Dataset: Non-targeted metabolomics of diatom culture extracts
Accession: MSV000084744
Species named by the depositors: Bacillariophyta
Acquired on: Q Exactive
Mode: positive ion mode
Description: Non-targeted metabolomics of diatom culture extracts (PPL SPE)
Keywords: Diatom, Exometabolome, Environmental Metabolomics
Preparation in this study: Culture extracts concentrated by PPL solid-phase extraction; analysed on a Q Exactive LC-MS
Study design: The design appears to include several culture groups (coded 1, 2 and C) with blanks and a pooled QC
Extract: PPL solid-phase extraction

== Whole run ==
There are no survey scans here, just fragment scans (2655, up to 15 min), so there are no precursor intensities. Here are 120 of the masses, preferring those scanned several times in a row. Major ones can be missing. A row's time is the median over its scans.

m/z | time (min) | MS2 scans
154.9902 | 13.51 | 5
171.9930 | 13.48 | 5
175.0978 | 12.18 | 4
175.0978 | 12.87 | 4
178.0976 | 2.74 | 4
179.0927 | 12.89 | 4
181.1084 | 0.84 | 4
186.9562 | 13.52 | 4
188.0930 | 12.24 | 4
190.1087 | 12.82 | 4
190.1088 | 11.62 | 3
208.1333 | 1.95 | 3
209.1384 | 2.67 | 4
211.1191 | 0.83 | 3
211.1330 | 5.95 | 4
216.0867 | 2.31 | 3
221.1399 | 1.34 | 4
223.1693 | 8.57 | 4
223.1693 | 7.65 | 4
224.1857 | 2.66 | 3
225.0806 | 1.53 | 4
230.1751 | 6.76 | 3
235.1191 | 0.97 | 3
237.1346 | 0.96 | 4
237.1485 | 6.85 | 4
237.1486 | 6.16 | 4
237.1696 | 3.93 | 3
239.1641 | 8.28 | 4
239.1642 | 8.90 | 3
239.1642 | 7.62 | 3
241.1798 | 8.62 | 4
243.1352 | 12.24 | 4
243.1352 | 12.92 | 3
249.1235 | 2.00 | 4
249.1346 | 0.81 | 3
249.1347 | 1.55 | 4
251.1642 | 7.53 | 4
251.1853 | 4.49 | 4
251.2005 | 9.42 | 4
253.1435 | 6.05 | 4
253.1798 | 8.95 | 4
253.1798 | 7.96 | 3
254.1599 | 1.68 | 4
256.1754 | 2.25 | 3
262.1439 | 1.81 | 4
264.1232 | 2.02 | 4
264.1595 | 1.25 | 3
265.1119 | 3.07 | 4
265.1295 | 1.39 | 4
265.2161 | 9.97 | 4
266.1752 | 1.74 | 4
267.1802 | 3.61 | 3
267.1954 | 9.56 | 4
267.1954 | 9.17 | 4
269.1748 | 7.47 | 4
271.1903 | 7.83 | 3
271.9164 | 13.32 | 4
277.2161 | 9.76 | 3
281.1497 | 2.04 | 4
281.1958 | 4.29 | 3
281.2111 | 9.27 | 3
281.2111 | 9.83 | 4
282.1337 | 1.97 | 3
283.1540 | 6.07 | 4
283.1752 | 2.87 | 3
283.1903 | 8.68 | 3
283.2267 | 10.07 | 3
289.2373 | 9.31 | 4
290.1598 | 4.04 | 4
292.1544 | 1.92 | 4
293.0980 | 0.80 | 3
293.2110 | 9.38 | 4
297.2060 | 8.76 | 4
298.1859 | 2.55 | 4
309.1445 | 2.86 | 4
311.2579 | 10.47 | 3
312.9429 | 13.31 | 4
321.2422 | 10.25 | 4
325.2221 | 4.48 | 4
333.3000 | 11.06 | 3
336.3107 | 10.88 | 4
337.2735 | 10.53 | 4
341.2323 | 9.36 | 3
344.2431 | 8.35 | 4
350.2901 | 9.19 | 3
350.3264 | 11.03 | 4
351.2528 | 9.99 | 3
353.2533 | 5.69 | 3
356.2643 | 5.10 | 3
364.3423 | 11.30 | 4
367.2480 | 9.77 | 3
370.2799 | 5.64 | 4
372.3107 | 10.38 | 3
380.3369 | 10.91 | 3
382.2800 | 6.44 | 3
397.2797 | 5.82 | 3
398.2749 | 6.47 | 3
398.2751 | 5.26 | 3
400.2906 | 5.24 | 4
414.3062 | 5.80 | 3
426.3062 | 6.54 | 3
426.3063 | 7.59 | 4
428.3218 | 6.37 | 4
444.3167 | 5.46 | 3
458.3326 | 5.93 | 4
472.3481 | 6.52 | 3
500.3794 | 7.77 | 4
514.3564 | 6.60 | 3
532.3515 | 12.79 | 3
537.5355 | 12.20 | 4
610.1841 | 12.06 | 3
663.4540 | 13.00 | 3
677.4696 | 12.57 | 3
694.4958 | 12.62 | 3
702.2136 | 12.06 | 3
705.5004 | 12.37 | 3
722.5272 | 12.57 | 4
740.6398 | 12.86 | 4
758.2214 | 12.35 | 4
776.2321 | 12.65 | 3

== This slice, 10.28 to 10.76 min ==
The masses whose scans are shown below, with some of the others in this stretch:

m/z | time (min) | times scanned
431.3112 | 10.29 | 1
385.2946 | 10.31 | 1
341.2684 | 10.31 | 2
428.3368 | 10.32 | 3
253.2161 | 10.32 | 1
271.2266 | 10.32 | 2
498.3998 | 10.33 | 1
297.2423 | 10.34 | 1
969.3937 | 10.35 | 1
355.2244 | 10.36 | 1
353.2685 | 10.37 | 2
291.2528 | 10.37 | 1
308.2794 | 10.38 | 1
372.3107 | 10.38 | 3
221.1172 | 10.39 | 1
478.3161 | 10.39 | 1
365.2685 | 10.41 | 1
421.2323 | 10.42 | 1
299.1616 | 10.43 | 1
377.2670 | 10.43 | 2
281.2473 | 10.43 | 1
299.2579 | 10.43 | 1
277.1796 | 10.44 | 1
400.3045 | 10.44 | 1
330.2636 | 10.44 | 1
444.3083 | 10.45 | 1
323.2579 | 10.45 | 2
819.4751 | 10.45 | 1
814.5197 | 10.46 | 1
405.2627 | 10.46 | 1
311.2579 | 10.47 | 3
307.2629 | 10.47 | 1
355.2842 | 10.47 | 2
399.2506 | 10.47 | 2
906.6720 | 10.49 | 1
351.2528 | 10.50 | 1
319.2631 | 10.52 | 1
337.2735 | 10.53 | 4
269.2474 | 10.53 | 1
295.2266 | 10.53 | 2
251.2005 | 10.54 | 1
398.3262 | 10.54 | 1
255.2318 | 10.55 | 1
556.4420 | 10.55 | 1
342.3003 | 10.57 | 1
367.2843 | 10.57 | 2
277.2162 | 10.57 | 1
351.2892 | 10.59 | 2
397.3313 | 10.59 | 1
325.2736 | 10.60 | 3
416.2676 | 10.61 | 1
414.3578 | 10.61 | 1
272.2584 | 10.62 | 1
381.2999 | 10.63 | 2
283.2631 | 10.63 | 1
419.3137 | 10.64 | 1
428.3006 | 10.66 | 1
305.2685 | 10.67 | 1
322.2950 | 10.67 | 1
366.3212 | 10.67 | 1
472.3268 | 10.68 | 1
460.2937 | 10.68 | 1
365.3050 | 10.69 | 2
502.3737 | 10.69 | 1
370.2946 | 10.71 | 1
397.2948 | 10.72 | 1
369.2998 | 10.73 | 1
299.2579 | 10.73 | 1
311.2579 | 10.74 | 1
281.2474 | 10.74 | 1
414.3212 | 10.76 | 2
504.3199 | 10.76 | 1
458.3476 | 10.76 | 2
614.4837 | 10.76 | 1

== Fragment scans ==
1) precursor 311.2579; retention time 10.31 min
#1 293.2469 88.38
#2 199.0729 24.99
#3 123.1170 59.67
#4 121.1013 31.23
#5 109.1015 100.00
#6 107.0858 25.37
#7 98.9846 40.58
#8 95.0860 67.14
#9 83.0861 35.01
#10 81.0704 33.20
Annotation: Ion formula C19H35O3+; adduct and structure open. Estimated probability 1.00.
Peaks: 123.1170 = C9H15+ | 109.1015 = C8H13+ | 107.0858 = C8H11+ | 95.0860 = C7H11+ | 83.0861 = C6H11+ | 81.0704 = C6H9+

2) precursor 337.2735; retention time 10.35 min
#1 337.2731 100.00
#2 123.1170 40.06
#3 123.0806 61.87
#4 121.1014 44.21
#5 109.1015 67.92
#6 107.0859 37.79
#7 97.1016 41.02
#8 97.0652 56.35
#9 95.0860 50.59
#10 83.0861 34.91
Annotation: Ion formula C21H37O3+; adduct and structure open. Estimated probability 0.98.
Peaks: 337.2731 = precursor | 123.1170 = C9H15+ | 109.1015 = C8H13+ | 107.0859 = C8H11+ | 97.1016 = C7H13+ | 97.0652 = C6H9O+ | 95.0860 = C7H11+ | 83.0861 = C6H11+

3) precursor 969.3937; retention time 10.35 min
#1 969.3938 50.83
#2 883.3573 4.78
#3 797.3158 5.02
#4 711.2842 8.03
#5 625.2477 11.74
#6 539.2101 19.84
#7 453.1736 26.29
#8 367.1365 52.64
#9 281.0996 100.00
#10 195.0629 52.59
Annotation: Likely formula C44H66O22 ([M+Na]+, ion C44H66NaO22+). Estimated probability 0.89.
Chance of each structure for C44H66O22 [M+Na]+: CC1CC(=O)OC(C)CC(=O)OC(C)CC(=O)OC(C)CC(=O)OC(C)CC(=O)OC(C)CC(=O)OC(C)CC(=O)OC(C)CC(=O)OC(C)CC(=O)OC(C)CC(=O)OC(C)CC(=O)O1 (in silico): 20% | other: 80%
Peaks: 969.3938 = precursor | 883.3573 = C40H60NaO20+ | 711.2842 = C32H48NaO16+ | 625.2477 = C28H42NaO14+ | 539.2101 = C24H36NaO12+ | 453.1736 = C20H30NaO10+ | 367.1365 = C16H24NaO8+ | 281.0996 = C12H18NaO6+ | 195.0629 = C8H12NaO4+

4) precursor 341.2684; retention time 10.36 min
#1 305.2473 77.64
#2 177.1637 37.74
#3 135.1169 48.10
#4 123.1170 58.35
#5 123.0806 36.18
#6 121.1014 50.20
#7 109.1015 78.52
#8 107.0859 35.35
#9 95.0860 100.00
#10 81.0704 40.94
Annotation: Ion formula C20H37O4+; adduct and structure open. Estimated probability 1.00.
Peaks: 305.2473 = C20H33O2+ | 177.1637 = C13H21+ | 135.1169 = C10H15+ | 123.1170 = C9H15+ | 109.1015 = C8H13+ | 107.0859 = C8H11+ | 95.0860 = C7H11+ | 81.0704 = C6H9+

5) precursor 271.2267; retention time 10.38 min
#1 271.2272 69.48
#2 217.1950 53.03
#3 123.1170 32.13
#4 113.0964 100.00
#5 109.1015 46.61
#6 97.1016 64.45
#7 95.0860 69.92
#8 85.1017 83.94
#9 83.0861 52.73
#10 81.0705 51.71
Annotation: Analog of 12-Hydroxy lauric acid (O=C(O)CCCCCCCCCCCO); mass difference +54.0470, +C4H6. (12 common, 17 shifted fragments) That gives C16H30O3 ([M+H]+). The scaffold is a hypothesis.
Peaks: 271.2272 = precursor | 217.1950 = C16H25+ | 123.1170 = C9H15+ | 113.0964 = C7H13O+ | 109.1015 = C8H13+ | 97.1016 = C7H13+ | 95.0860 = C7H11+ | 85.1017 = C6H13+ | 83.0861 = C6H11+ | 81.0705 = C6H9+

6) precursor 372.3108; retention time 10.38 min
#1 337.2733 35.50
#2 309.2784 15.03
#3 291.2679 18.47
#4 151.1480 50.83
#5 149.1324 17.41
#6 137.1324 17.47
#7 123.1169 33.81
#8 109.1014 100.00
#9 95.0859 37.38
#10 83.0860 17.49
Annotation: Likely formula C21H38O4 ([M+NH4]+, ion C21H42NO4+). Estimated probability 0.98.
Peaks: 291.2679 = C20H35O+ | 151.1480 = C11H19+ | 149.1324 = C11H17+ | 137.1324 = C10H17+ | 123.1169 = C9H15+ | 109.1014 = C8H13+ | 95.0859 = C7H11+ | 83.0860 = C6H11+

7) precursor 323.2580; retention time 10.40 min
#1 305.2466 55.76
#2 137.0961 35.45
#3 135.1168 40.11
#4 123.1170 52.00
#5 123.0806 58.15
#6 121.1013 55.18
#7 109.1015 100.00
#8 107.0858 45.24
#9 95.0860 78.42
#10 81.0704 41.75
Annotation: Ion formula C20H35O3+; adduct and structure open. Estimated probability 1.00.
Peaks: 137.0961 = C9H13O+ | 135.1168 = C10H15+ | 123.1170 = C9H15+ | 109.1015 = C8H13+ | 107.0858 = C8H11+ | 95.0860 = C7H11+ | 81.0704 = C6H9+

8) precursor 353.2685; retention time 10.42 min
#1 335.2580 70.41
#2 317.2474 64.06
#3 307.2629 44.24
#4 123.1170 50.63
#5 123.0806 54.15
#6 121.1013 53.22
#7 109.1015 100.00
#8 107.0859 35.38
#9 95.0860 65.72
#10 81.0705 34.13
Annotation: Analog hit: bempedoic acid | CC(C)(CCCCCC(O)CCCCCC(C)(C)C(=O)O)C(=O)O | [M+H-2H2O]+ | delta +44.0262 | +C2H4O. (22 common, 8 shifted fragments) Ion formula C21H37O4+. The link is tentative.
Peaks: 335.2580 = C21H35O3+ | 317.2474 = C21H33O2+ | 307.2629 = C20H35O2+ | 123.1170 = C9H15+ | 109.1015 = C8H13+ | 107.0859 = C8H11+ | 95.0860 = C7H11+ | 81.0705 = C6H9+

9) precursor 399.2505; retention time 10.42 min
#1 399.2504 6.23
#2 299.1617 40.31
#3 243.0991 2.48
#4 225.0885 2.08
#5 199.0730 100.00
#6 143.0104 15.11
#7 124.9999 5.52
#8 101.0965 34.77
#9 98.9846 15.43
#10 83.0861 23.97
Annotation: [M+H]+ of Tri(butoxyethyl)phosphate (C18H39O7P); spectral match. C(C)CCOCCOP(=O)(OCCOCCCC)OCCOCCCC.
Peaks: 399.2504 = precursor | 299.1617 = C12H28O6P+ (piece *OP(=O)(OCCOCCCC)OCCOCCCC) | 243.0991 = C8H20O6P+ | 225.0885 = C8H18O5P+ | 199.0730 = C6H16O5P+ | 143.0104 = C2H8O5P+ | 124.9999 = C2H6O4P+ | 101.0965 = C6H13O+ (piece *CCOCCCC) | 98.9846 = H4O4P+ | 83.0861 = C6H11+

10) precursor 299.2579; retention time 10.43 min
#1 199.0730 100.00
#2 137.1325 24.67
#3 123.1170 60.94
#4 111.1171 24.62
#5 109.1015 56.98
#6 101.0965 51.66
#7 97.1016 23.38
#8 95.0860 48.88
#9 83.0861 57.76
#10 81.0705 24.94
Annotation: Ion formula probably C18H35O3+. Estimated probability 0.89.
Peaks: 137.1325 = C10H17+ | 123.1170 = C9H15+ | 111.1171 = C8H15+ | 109.1015 = C8H13+ | 101.0965 = C6H13O+ | 97.1016 = C7H13+ | 95.0860 = C7H11+ | 83.0861 = C6H11+ | 81.0705 = C6H9+

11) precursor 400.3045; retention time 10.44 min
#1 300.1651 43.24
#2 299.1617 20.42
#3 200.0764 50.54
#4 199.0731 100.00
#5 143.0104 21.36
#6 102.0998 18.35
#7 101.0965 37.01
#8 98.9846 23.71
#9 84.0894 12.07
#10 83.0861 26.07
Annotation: Small ions: 101.0965 C6H13O+, 83.0861 C6H11+. No confident formula. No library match.

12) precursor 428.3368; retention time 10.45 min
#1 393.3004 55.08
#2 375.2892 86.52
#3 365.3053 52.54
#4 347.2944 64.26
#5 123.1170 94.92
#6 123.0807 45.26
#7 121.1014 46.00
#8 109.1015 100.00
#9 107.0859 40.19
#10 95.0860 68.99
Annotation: Ion formula C24H46NO5+; adduct and structure open. Estimated probability 0.99.
Peaks: 393.3004 = C24H41O4+ | 375.2892 = C24H39O3+ | 365.3053 = C23H41O3+ | 347.2944 = C23H39O2+ | 123.1170 = C9H15+ | 109.1015 = C8H13+ | 107.0859 = C8H11+ | 95.0860 = C7H11+

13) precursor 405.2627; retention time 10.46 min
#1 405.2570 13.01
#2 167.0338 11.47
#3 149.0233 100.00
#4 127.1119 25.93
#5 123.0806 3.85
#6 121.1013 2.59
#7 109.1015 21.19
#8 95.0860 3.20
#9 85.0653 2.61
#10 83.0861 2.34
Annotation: Ion formula probably C24H37O5+. A better scan would help confirm this. Estimated probability 0.67.
Peaks: 167.0338 = C8H7O4+ | 149.0233 = C8H5O3+ | 127.1119 = C8H15O+ | 109.1015 = C8H13+

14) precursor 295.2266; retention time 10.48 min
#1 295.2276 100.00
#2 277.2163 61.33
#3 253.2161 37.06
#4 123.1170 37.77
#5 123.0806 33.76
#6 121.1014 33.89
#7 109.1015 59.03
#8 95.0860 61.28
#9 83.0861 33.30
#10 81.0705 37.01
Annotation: Ion formula C18H31O3+; adduct and structure open. Estimated probability 1.00.
Peaks: 295.2276 = precursor | 277.2163 = C18H29O2+ | 253.2161 = C16H29O2+ | 123.1170 = C9H15+ | 109.1015 = C8H13+ | 95.0860 = C7H11+ | 83.0861 = C6H11+ | 81.0705 = C6H9+

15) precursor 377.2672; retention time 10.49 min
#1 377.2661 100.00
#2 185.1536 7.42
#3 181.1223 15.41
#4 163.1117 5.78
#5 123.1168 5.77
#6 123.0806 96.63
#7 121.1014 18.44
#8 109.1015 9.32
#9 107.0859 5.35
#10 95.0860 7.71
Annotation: Elutes with scan 6, and the two masses fit one molecule, C21H38O4, as [M+NH4]+ there and [M+Na]+ here. That would make the ion C21H38NaO4+.
Peaks: 377.2661 = precursor | 185.1536 = C11H21O2+ | 181.1223 = C11H17O2+ | 163.1117 = C11H15O+ | 123.1168 = C9H15+ | 109.1015 = C8H13+ | 107.0859 = C8H11+ | 95.0860 = C7H11+

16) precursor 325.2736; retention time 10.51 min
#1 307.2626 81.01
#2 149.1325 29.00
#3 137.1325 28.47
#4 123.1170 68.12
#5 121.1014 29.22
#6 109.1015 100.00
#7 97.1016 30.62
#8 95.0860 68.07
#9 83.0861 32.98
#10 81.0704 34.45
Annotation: Likely formula C20H36O3 ([M+H]+, ion C20H37O3+). Estimated probability 0.78.
Peaks: 149.1325 = C11H17+ | 137.1325 = C10H17+ | 123.1170 = C9H15+ | 109.1015 = C8H13+ | 97.1016 = C7H13+ | 95.0860 = C7H11+ | 83.0861 = C6H11+ | 81.0704 = C6H9+

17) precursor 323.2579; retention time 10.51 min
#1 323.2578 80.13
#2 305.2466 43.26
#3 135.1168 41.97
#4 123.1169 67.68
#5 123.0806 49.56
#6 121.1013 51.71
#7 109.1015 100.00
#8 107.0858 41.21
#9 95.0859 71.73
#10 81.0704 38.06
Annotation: Ion formula C20H35O3+; adduct and structure open. Estimated probability 1.00.
Peaks: 323.2578 = precursor | 135.1168 = C10H15+ | 123.1169 = C9H15+ | 109.1015 = C8H13+ | 107.0858 = C8H11+ | 95.0859 = C7H11+ | 81.0704 = C6H9+

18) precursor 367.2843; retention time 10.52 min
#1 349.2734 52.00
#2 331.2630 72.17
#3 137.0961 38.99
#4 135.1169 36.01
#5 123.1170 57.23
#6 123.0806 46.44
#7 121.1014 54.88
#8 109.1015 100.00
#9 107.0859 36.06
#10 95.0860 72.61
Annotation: Level 3: related to the [M+H]+ ion of Imbricatolic Acid, C=C1CCC2C(C)(C(=O)O)CCCC2(C)C1CCC(C)CCO, with +C2H4O (+44.0262 Da). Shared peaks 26, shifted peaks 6. Ion C22H39O4+, neutral C22H38O4. The link is tentative.
Peaks: 349.2734 = C22H37O3+ | 331.2630 = C22H35O2+ | 137.0961 = C9H13O+ | 135.1169 = C10H15+ | 123.1170 = C9H15+ | 109.1015 = C8H13+ | 107.0859 = C8H11+ | 95.0860 = C7H11+

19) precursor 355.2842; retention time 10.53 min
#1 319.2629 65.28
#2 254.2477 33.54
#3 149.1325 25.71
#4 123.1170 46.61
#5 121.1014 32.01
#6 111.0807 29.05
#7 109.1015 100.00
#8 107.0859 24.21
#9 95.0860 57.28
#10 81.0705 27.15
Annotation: Ion formula C21H39O4+; adduct and structure open. Estimated probability 1.00.
Peaks: 319.2629 = C21H35O2+ | 149.1325 = C11H17+ | 123.1170 = C9H15+ | 111.0807 = C7H11O+ | 109.1015 = C8H13+ | 107.0859 = C8H11+ | 95.0860 = C7H11+ | 81.0705 = C6H9+

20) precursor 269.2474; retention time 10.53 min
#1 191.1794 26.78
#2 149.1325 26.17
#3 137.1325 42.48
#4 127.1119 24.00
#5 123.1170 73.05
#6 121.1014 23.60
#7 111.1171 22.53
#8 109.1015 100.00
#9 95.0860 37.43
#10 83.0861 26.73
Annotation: Likely formula C17H32O2 ([M+H]+, ion C17H33O2+). Estimated probability 0.83.
Peaks: 191.1794 = C14H23+ | 137.1325 = C10H17+ | 127.1119 = C8H15O+ | 123.1170 = C9H15+ | 111.1171 = C8H15+ | 109.1015 = C8H13+ | 95.0860 = C7H11+ | 83.0861 = C6H11+

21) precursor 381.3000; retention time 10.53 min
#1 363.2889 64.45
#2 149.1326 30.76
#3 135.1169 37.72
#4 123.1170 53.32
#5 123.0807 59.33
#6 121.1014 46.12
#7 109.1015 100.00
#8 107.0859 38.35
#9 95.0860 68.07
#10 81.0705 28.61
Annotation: Ion formula C23H41O4+; adduct and structure open. Estimated probability 1.00.
Peaks: 149.1326 = C11H17+ | 135.1169 = C10H15+ | 123.1170 = C9H15+ | 109.1015 = C8H13+ | 107.0859 = C8H11+ | 95.0860 = C7H11+ | 81.0705 = C6H9+

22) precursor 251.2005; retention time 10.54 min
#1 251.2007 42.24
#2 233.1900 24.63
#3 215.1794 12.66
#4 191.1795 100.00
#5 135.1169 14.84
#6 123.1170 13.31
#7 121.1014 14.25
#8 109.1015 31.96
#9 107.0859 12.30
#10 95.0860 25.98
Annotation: Likely formula C16H26O2 ([M+H]+, ion C16H27O2+). Estimated probability 0.99.
Chance of each structure for C16H26O2 [M+H]+: Sclareolide, CC1(C)CCCC2(C)C1CCC1(C)OC(=O)CC12: 12% | other: 88%
Peaks: 251.2007 = precursor | 233.1900 = C16H25O+ | 215.1794 = C16H23+ | 191.1795 = C14H23+ | 135.1169 = C10H15+ | 123.1170 = C9H15+ | 109.1015 = C8H13+ | 107.0859 = C8H11+ | 95.0860 = C7H11+

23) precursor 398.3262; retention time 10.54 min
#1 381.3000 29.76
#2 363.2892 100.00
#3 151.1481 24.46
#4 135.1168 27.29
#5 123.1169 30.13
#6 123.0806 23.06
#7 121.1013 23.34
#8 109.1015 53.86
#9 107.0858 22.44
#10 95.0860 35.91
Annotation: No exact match. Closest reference: Neodihydroprotolichesterinic acid, CC1C(=O)OC(CCCCCCCCCC(C)(C)C)C1C(=O)O ([M+NH4]+ 344.2795), shifted by +54.0470 (+C4H6). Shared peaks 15, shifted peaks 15. Likely C23H40O4, observed as [M+NH4]+. Treat the relationship as a lead only.
Peaks: 381.3000 = C23H41O4+ | 363.2892 = C23H39O3+ | 151.1481 = C11H19+ | 135.1168 = C10H15+ | 123.1169 = C9H15+ | 109.1015 = C8H13+ | 107.0858 = C8H11+ | 95.0860 = C7H11+

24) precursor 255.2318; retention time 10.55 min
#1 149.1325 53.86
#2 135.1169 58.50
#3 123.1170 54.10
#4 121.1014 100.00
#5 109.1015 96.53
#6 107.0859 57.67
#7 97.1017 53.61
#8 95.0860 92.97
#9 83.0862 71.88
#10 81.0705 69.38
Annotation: Ion formula C16H31O2+; adduct and structure open. Estimated probability 1.00.
Peaks: 135.1169 = C10H15+ | 123.1170 = C9H15+ | 109.1015 = C8H13+ | 107.0859 = C8H11+ | 97.1017 = C7H13+ | 95.0860 = C7H11+ | 83.0862 = C6H11+ | 81.0705 = C6H9+

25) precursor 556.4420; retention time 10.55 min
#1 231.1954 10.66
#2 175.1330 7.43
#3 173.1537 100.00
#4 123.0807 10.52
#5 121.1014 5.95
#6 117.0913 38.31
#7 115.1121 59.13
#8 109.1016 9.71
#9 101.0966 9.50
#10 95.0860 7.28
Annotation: Likely formula C28H58O9 ([M+NH4]+, ion C28H62NO9+). Estimated probability 0.94.
Peaks: 231.1954 = C13H27O3+ | 175.1330 = C9H19O3+ | 173.1537 = C10H21O2+ | 117.0913 = C6H13O2+ | 115.1121 = C7H15O+ | 109.1016 = C8H13+ | 101.0966 = C6H13O+ | 95.0860 = C7H11+

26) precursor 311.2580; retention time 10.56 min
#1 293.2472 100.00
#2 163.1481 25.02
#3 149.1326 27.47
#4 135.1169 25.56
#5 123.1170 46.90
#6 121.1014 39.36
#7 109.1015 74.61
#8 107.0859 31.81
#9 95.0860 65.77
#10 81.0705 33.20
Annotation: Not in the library, but it fragments like FA 16:1 offset by +56.0262 = +C3H4O. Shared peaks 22, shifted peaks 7. Ion C19H35O3+, neutral C19H34O3. The formula is firmer than the structure.
Peaks: 293.2472 = C19H33O2+ | 163.1481 = C12H19+ | 149.1326 = C11H17+ | 135.1169 = C10H15+ | 123.1170 = C9H15+ | 109.1015 = C8H13+ | 107.0859 = C8H11+ | 95.0860 = C7H11+ | 81.0705 = C6H9+

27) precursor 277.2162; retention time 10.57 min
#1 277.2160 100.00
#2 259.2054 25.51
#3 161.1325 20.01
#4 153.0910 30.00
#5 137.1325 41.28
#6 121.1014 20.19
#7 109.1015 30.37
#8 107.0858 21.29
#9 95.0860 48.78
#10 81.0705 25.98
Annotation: Ion formula C18H29O2+; adduct and structure open. Estimated probability 0.99.
Peaks: 277.2160 = precursor | 259.2054 = C18H27O+ | 161.1325 = C12H17+ | 153.0910 = C9H13O2+ | 137.1325 = C10H17+ | 109.1015 = C8H13+ | 107.0858 = C8H11+ | 95.0860 = C7H11+ | 81.0705 = C6H9+

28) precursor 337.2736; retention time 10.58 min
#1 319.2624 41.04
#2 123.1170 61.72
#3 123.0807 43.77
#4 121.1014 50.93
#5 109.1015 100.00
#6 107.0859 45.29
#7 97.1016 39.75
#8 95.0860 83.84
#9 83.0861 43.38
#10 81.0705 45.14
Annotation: A weak lead: MG 18:2, C21H38O4, [M+H-H2O]+. Estimated probability 0.61.
Peaks: 123.1170 = C9H15+ | 109.1015 = C8H13+ | 107.0859 = C8H11+ | 97.1016 = C7H13+ | 95.0860 = C7H11+ | 83.0861 = C6H11+ | 81.0705 = C6H9+

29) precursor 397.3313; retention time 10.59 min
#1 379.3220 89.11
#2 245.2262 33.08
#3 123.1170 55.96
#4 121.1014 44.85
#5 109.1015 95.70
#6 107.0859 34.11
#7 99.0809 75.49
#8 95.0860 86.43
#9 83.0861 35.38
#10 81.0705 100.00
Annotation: Probably MG 21:2, C24H44O4, as [M+H]+. Estimated probability 0.83.
Peaks: 379.3220 = C24H43O3+ | 123.1170 = C9H15+ | 109.1015 = C8H13+ | 107.0859 = C8H11+ | 99.0809 = C6H11O+ | 95.0860 = C7H11+ | 83.0861 = C6H11+ | 81.0705 = C6H9+

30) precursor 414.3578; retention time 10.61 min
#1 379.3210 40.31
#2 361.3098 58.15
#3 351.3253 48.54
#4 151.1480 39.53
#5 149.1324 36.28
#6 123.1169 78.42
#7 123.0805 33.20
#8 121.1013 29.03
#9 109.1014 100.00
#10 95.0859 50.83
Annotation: Elutes with scan 29, and together they fit one molecule, C24H44O4, as [M+H]+ there and [M+NH4]+ here. The ion is then C24H48NO4+.
Peaks: 379.3210 = C24H43O3+ | 361.3098 = C24H41O2+ | 151.1480 = C11H19+ | 149.1324 = C11H17+ | 123.1169 = C9H15+ | 109.1014 = C8H13+ | 95.0859 = C7H11+

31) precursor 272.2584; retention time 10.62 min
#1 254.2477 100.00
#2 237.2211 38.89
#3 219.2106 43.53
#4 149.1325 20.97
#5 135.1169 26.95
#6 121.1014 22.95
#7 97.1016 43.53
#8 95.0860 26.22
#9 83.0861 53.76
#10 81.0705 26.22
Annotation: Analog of 16-hydroxypalmitic acid (O=C(O)CCCCCCCCCCCCCCCO); mass difference -0.9840, +HN -O. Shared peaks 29, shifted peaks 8. That gives C16H33NO2 ([M+H]+). Suggests O replaced by NH (such as acid to amide). The scaffold is a hypothesis.
Peaks: 254.2477 = C16H32NO+ | 237.2211 = C16H29O+ | 219.2106 = C16H27+ | 149.1325 = C11H17+ | 135.1169 = C10H15+ | 97.1016 = C7H13+ | 95.0860 = C7H11+ | 83.0861 = C6H11+ | 81.0705 = C6H9+

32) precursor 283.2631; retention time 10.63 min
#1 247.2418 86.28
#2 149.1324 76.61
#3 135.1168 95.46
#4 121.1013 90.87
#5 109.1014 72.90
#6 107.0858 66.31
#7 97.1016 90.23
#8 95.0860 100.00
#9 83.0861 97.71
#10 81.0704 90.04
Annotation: Ion formula C18H35O2+; adduct and structure open. Estimated probability 1.00.
Peaks: 247.2418 = C18H31+ | 149.1324 = C11H17+ | 135.1168 = C10H15+ | 109.1014 = C8H13+ | 107.0858 = C8H11+ | 97.1016 = C7H13+ | 95.0860 = C7H11+ | 83.0861 = C6H11+ | 81.0704 = C6H9+

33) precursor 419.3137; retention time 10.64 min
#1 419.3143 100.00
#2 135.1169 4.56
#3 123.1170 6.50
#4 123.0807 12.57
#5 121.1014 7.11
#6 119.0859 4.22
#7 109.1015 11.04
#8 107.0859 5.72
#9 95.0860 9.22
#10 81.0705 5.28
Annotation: Appears at about the same time as scan 29, and together they fit one molecule, C24H44O4, as [M+H]+ there and [M+Na]+ here. The ion is then C24H44NaO4+.
Peaks: 419.3143 = precursor | 135.1169 = C10H15+ | 123.1170 = C9H15+ | 119.0859 = C9H11+ | 109.1015 = C8H13+ | 107.0859 = C8H11+ | 95.0860 = C7H11+ | 81.0705 = C6H9+

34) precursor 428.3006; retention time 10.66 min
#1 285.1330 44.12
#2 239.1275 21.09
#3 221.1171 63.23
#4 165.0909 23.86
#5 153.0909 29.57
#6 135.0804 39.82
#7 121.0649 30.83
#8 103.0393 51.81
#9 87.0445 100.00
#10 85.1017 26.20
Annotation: Ion formula C23H42NO6+; adduct and structure open. Estimated probability 0.98.
Peaks: 285.1330 = C14H21O6+ | 239.1275 = C13H19O4+ | 221.1171 = C13H17O3+ | 165.0909 = C10H13O2+ | 153.0909 = C9H13O2+ | 135.0804 = C9H11O+ | 121.0649 = C8H9O+ | 103.0393 = C4H7O3+ | 87.0445 = C4H7O2+ | 85.1017 = C6H13+

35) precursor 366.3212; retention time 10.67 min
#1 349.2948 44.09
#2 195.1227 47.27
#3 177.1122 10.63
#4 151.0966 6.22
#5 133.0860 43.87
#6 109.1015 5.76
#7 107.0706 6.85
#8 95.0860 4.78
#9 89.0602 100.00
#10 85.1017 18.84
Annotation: Likely formula C19H40O5 ([M+NH4]+, ion C19H44NO5+). Estimated probability 0.96. Likely class: Organooxygen compounds.
Chance of each structure for C19H40O5 [M+NH4]+: 2-[2-[2-(2-undecoxyethoxy)ethoxy]ethoxy]ethanol, CCCCCCCCCCCOCCOCCOCCOCCO: 50% | 2-[2-[2-[2-(9-methyldecoxy)ethoxy]ethoxy]ethoxy]ethanol, CC(C)CCCCCCCCOCCOCCOCCOCCO: 4% | other: 46%
Peaks: 349.2948 = C19H41O5+ | 195.1227 = C8H19O5+ | 151.0966 = C6H15O4+ | 109.1015 = C8H13+ | 107.0706 = C4H11O3+ | 95.0860 = C7H11+ | 85.1017 = C6H13+

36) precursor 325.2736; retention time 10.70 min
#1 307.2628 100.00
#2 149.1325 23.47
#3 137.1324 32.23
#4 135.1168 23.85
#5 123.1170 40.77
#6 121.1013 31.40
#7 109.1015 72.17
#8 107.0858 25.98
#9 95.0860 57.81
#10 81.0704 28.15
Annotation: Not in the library, but it fragments like FA 18:2 offset by +44.0262 = +C2H4O. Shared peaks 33, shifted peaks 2. Ion C20H37O3+, neutral C20H36O3. The link is tentative.
Peaks: 307.2628 = C20H35O2+ | 149.1325 = C11H17+ | 137.1324 = C10H17+ | 135.1168 = C10H15+ | 123.1170 = C9H15+ | 109.1015 = C8H13+ | 107.0858 = C8H11+ | 95.0860 = C7H11+ | 81.0704 = C6H9+

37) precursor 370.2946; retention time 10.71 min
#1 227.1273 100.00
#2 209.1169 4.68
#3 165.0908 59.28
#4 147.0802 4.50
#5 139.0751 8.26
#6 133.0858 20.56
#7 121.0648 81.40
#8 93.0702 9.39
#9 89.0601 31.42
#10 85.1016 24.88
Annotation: Likely formula C21H36O4 ([M+NH4]+, ion C21H40NO4+). Estimated probability 0.99.
Chance of each structure for C21H36O4 [M+NH4]+: CCCCCCC(C)(C)c1ccc(OCCOCCOCCO)cc1: 29% | other: 71%
Peaks: 227.1273 = C12H19O4+ | 165.0908 = C10H13O2+ | 147.0802 = C10H11O+ | 139.0751 = C8H11O2+ | 121.0648 = C8H9O+ | 93.0702 = C7H9+ | 85.1016 = C6H13+

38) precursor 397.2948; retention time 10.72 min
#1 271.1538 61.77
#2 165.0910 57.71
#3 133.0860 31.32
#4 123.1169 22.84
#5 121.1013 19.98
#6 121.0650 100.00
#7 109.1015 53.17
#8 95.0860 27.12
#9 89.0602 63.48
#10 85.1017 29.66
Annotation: [M+H]+ of C23H40O5; a weak lead is nonoxynol 4, CCCCCCCCCc1ccc(OCCOCCOCCOCCO)cc1 or something close to it. Estimated probability 0.51.
Chance of each structure for C23H40O5 [M+H]+: nonoxynol 4, CCCCCCCCCc1ccc(OCCOCCOCCOCCO)cc1: 34% | CCCCCCC(C)(C)c1ccc(OCCOCCOCCOCCO)cc1: 10% | other: 56%
Peaks: 271.1538 = C14H23O5+ | 165.0910 = C10H13O2+ | 123.1169 = C9H15+ | 121.0650 = C8H9O+ | 109.1015 = C8H13+ | 95.0860 = C7H11+ | 85.1017 = C6H13+

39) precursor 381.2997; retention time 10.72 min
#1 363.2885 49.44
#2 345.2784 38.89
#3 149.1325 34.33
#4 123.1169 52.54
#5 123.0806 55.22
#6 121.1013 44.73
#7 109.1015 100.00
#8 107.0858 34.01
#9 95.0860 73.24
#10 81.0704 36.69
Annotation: Ion formula C23H41O4+; adduct and structure open. Estimated probability 1.00.
Peaks: 149.1325 = C11H17+ | 123.1169 = C9H15+ | 109.1015 = C8H13+ | 107.0858 = C8H11+ | 95.0860 = C7H11+ | 81.0704 = C6H9+

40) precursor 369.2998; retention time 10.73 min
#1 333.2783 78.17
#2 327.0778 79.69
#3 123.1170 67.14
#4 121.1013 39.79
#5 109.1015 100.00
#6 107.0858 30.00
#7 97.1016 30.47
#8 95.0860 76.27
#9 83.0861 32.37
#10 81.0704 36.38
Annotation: Ion formula C22H41O4+; adduct and structure open. Estimated probability 1.00. Likely class: Fatty Acyls.
Peaks: 123.1170 = C9H15+ | 109.1015 = C8H13+ | 107.0858 = C8H11+ | 97.1016 = C7H13+ | 95.0860 = C7H11+ | 83.0861 = C6H11+ | 81.0704 = C6H9+

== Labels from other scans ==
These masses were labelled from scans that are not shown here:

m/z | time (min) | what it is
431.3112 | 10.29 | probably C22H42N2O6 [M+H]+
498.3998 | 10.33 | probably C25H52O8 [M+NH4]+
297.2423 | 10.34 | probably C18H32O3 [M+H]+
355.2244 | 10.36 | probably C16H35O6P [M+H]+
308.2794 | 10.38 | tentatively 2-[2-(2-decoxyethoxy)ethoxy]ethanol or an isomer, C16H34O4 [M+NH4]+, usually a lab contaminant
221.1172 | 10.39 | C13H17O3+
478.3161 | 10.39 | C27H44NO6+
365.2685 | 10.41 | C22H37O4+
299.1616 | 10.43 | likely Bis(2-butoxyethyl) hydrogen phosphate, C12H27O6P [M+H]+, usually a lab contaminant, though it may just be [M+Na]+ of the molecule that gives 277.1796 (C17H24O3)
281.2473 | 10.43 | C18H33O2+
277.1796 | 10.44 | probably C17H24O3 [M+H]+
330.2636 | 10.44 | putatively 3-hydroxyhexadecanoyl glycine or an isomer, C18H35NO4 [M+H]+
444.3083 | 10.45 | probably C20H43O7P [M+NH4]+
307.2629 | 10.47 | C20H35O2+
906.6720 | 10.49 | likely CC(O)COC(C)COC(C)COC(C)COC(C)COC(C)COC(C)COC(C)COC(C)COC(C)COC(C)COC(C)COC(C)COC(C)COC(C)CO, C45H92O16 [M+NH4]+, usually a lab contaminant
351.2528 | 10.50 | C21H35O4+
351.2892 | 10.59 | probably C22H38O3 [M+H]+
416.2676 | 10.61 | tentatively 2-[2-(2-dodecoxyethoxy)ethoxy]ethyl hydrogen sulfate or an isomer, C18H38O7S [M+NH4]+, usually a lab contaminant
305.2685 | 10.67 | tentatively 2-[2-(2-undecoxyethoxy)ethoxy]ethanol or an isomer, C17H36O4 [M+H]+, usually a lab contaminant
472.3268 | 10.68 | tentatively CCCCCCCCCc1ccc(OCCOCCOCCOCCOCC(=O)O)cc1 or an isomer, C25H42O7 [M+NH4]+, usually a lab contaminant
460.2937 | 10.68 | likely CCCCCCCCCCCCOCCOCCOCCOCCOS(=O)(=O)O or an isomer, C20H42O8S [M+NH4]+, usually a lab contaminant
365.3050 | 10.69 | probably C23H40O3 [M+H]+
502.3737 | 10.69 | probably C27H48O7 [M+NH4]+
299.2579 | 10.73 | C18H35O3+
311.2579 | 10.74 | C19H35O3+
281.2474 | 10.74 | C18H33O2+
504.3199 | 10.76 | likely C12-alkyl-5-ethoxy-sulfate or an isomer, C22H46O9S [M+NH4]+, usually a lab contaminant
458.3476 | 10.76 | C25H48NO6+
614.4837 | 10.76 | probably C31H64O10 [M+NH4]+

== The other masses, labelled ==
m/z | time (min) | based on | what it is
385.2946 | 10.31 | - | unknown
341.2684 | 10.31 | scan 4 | C20H37O4+
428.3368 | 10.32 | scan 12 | C24H46NO5+
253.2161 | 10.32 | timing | probably [M+H-H2O]+ of the molecule that gives 271.2266 (C16H30O3)
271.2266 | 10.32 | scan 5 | probably C16H30O3 [M+H]+
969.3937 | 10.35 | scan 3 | probably C44H66O22 [M+Na]+
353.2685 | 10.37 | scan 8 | C21H37O4+
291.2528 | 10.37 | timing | probably [M+H]+ of the molecule that gives 308.2794 (tentatively 2-[2-(2-decoxyethoxy)ethoxy]ethanol or an isomer), usually a lab contaminant
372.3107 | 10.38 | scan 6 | probably C21H38O4 [M+NH4]+
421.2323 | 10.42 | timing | probably [M+Na]+ of the molecule that gives 399.2506 (putatively Tri(butoxyethyl)phosphate), usually a lab contaminant
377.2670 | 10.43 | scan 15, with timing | probably [M+Na]+ of the molecule that gives 372.3107 (C21H38O4)
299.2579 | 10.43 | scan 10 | tentatively C18H35O3+
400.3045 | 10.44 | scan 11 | unknown
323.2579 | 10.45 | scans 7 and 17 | C20H35O3+
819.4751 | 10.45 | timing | probably [2M+Na]+ of the molecule that gives 399.2506 (putatively Tri(butoxyethyl)phosphate), usually a lab contaminant
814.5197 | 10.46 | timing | probably [2M+NH4]+ of the molecule that gives 399.2506 (putatively Tri(butoxyethyl)phosphate), usually a lab contaminant
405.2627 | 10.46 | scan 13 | tentatively C24H37O5+
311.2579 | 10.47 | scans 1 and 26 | C19H35O3+
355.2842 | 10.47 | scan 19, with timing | probably [M+H]+ of the molecule that gives 337.2735 (tentatively MG 18:2)
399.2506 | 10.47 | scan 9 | putatively Tri(butoxyethyl)phosphate, C18H39O7P [M+H]+, usually a lab contaminant
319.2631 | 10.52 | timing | probably [M+H-2H2O]+ of the molecule that gives 337.2735 (tentatively MG 18:2)
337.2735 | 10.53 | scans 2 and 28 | tentatively MG 18:2, C21H38O4 [M+H-H2O]+
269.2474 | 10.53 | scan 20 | probably C17H32O2 [M+H]+
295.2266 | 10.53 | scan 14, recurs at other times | C18H31O3+ (perhaps background, or a peak's tail)
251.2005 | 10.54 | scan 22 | probably C16H26O2 [M+H]+
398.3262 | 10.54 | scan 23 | probably C23H40O4 [M+NH4]+
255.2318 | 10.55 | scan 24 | C16H31O2+
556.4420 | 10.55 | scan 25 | probably C28H58O9 [M+NH4]+, in a PEG-type series, so probably a contaminant
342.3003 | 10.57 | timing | probably [M+NH4]+ of the molecule that gives 325.2736 (C20H36O3)
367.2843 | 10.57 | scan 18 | probably C22H38O4 [M+H]+
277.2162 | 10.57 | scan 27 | C18H29O2+
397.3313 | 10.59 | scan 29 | likely MG 21:2, C24H44O4 [M+H]+
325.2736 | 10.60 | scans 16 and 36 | probably C20H36O3 [M+H]+
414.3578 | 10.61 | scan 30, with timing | probably [M+NH4]+ of the molecule that gives 397.3313 (likely MG 21:2)
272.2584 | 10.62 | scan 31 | probably C16H33NO2 [M+H]+
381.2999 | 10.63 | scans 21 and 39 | C23H41O4+
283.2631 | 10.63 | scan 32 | C18H35O2+
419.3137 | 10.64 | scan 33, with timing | probably [M+Na]+ of the molecule that gives 397.3313 (likely MG 21:2)
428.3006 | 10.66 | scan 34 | C23H42NO6+
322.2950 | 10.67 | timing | probably [M+NH4]+ of the molecule that gives 305.2685 (tentatively 2-[2-(2-undecoxyethoxy)ethoxy]ethanol or an isomer), usually a lab contaminant
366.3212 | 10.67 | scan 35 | probably C19H40O5 [M+NH4]+
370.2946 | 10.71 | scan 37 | probably C21H36O4 [M+NH4]+
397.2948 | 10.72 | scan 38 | tentatively nonoxynol 4 or an isomer, C23H40O5 [M+H]+, usually a lab contaminant
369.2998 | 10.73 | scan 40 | C22H41O4+
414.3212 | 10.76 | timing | probably [M+NH4]+ of the molecule that gives 397.2948 (tentatively nonoxynol 4 or an isomer), usually a lab contaminant

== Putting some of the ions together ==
- At 10.32 min, 2 masses probably come from one molecule, C16H30O3: 271.2266 [M+H]+ and 253.2161 [M+H-H2O]+.
- At 10.38 min, 2 masses probably come from one molecule, tentatively 2-[2-(2-decoxyethoxy)ethoxy]ethanol or an isomer (C16H34O4), usually a lab contaminant: 308.2794 [M+NH4]+ and 291.2528 [M+H]+.
- At 10.38 min, 2 masses probably come from one molecule, C21H38O4: 372.3107 [M+NH4]+ and 377.2670 [M+Na]+.
- At 10.47 min, 4 masses probably come from one molecule, putatively Tri(butoxyethyl)phosphate (C18H39O7P), usually a lab contaminant: 399.2506 [M+H]+, 421.2323 [M+Na]+, 819.4751 [2M+Na]+ and 814.5197 [2M+NH4]+.
- At 10.53 min, 3 masses probably come from one molecule, tentatively MG 18:2 (C21H38O4): 337.2735 [M+H-H2O]+, 355.2842 [M+H]+ and 319.2631 [M+H-2H2O]+.
- At 10.59 min, 3 masses probably come from one molecule, likely MG 21:2 (C24H44O4): 397.3313 [M+H]+, 419.3137 [M+Na]+ and 414.3578 [M+NH4]+.
- At 10.60 min, 2 masses probably come from one molecule, C20H36O3: 325.2736 [M+H]+ and 342.3003 [M+NH4]+.
- At 10.67 min, 2 masses probably come from one molecule, tentatively 2-[2-(2-undecoxyethoxy)ethoxy]ethanol or an isomer (C17H36O4), usually a lab contaminant: 305.2685 [M+H]+ and 322.2950 [M+NH4]+.
- At 10.72 min, 2 masses probably come from one molecule, tentatively nonoxynol 4 or an isomer (C23H40O5), usually a lab contaminant: 397.2948 [M+H]+ and 414.3212 [M+NH4]+.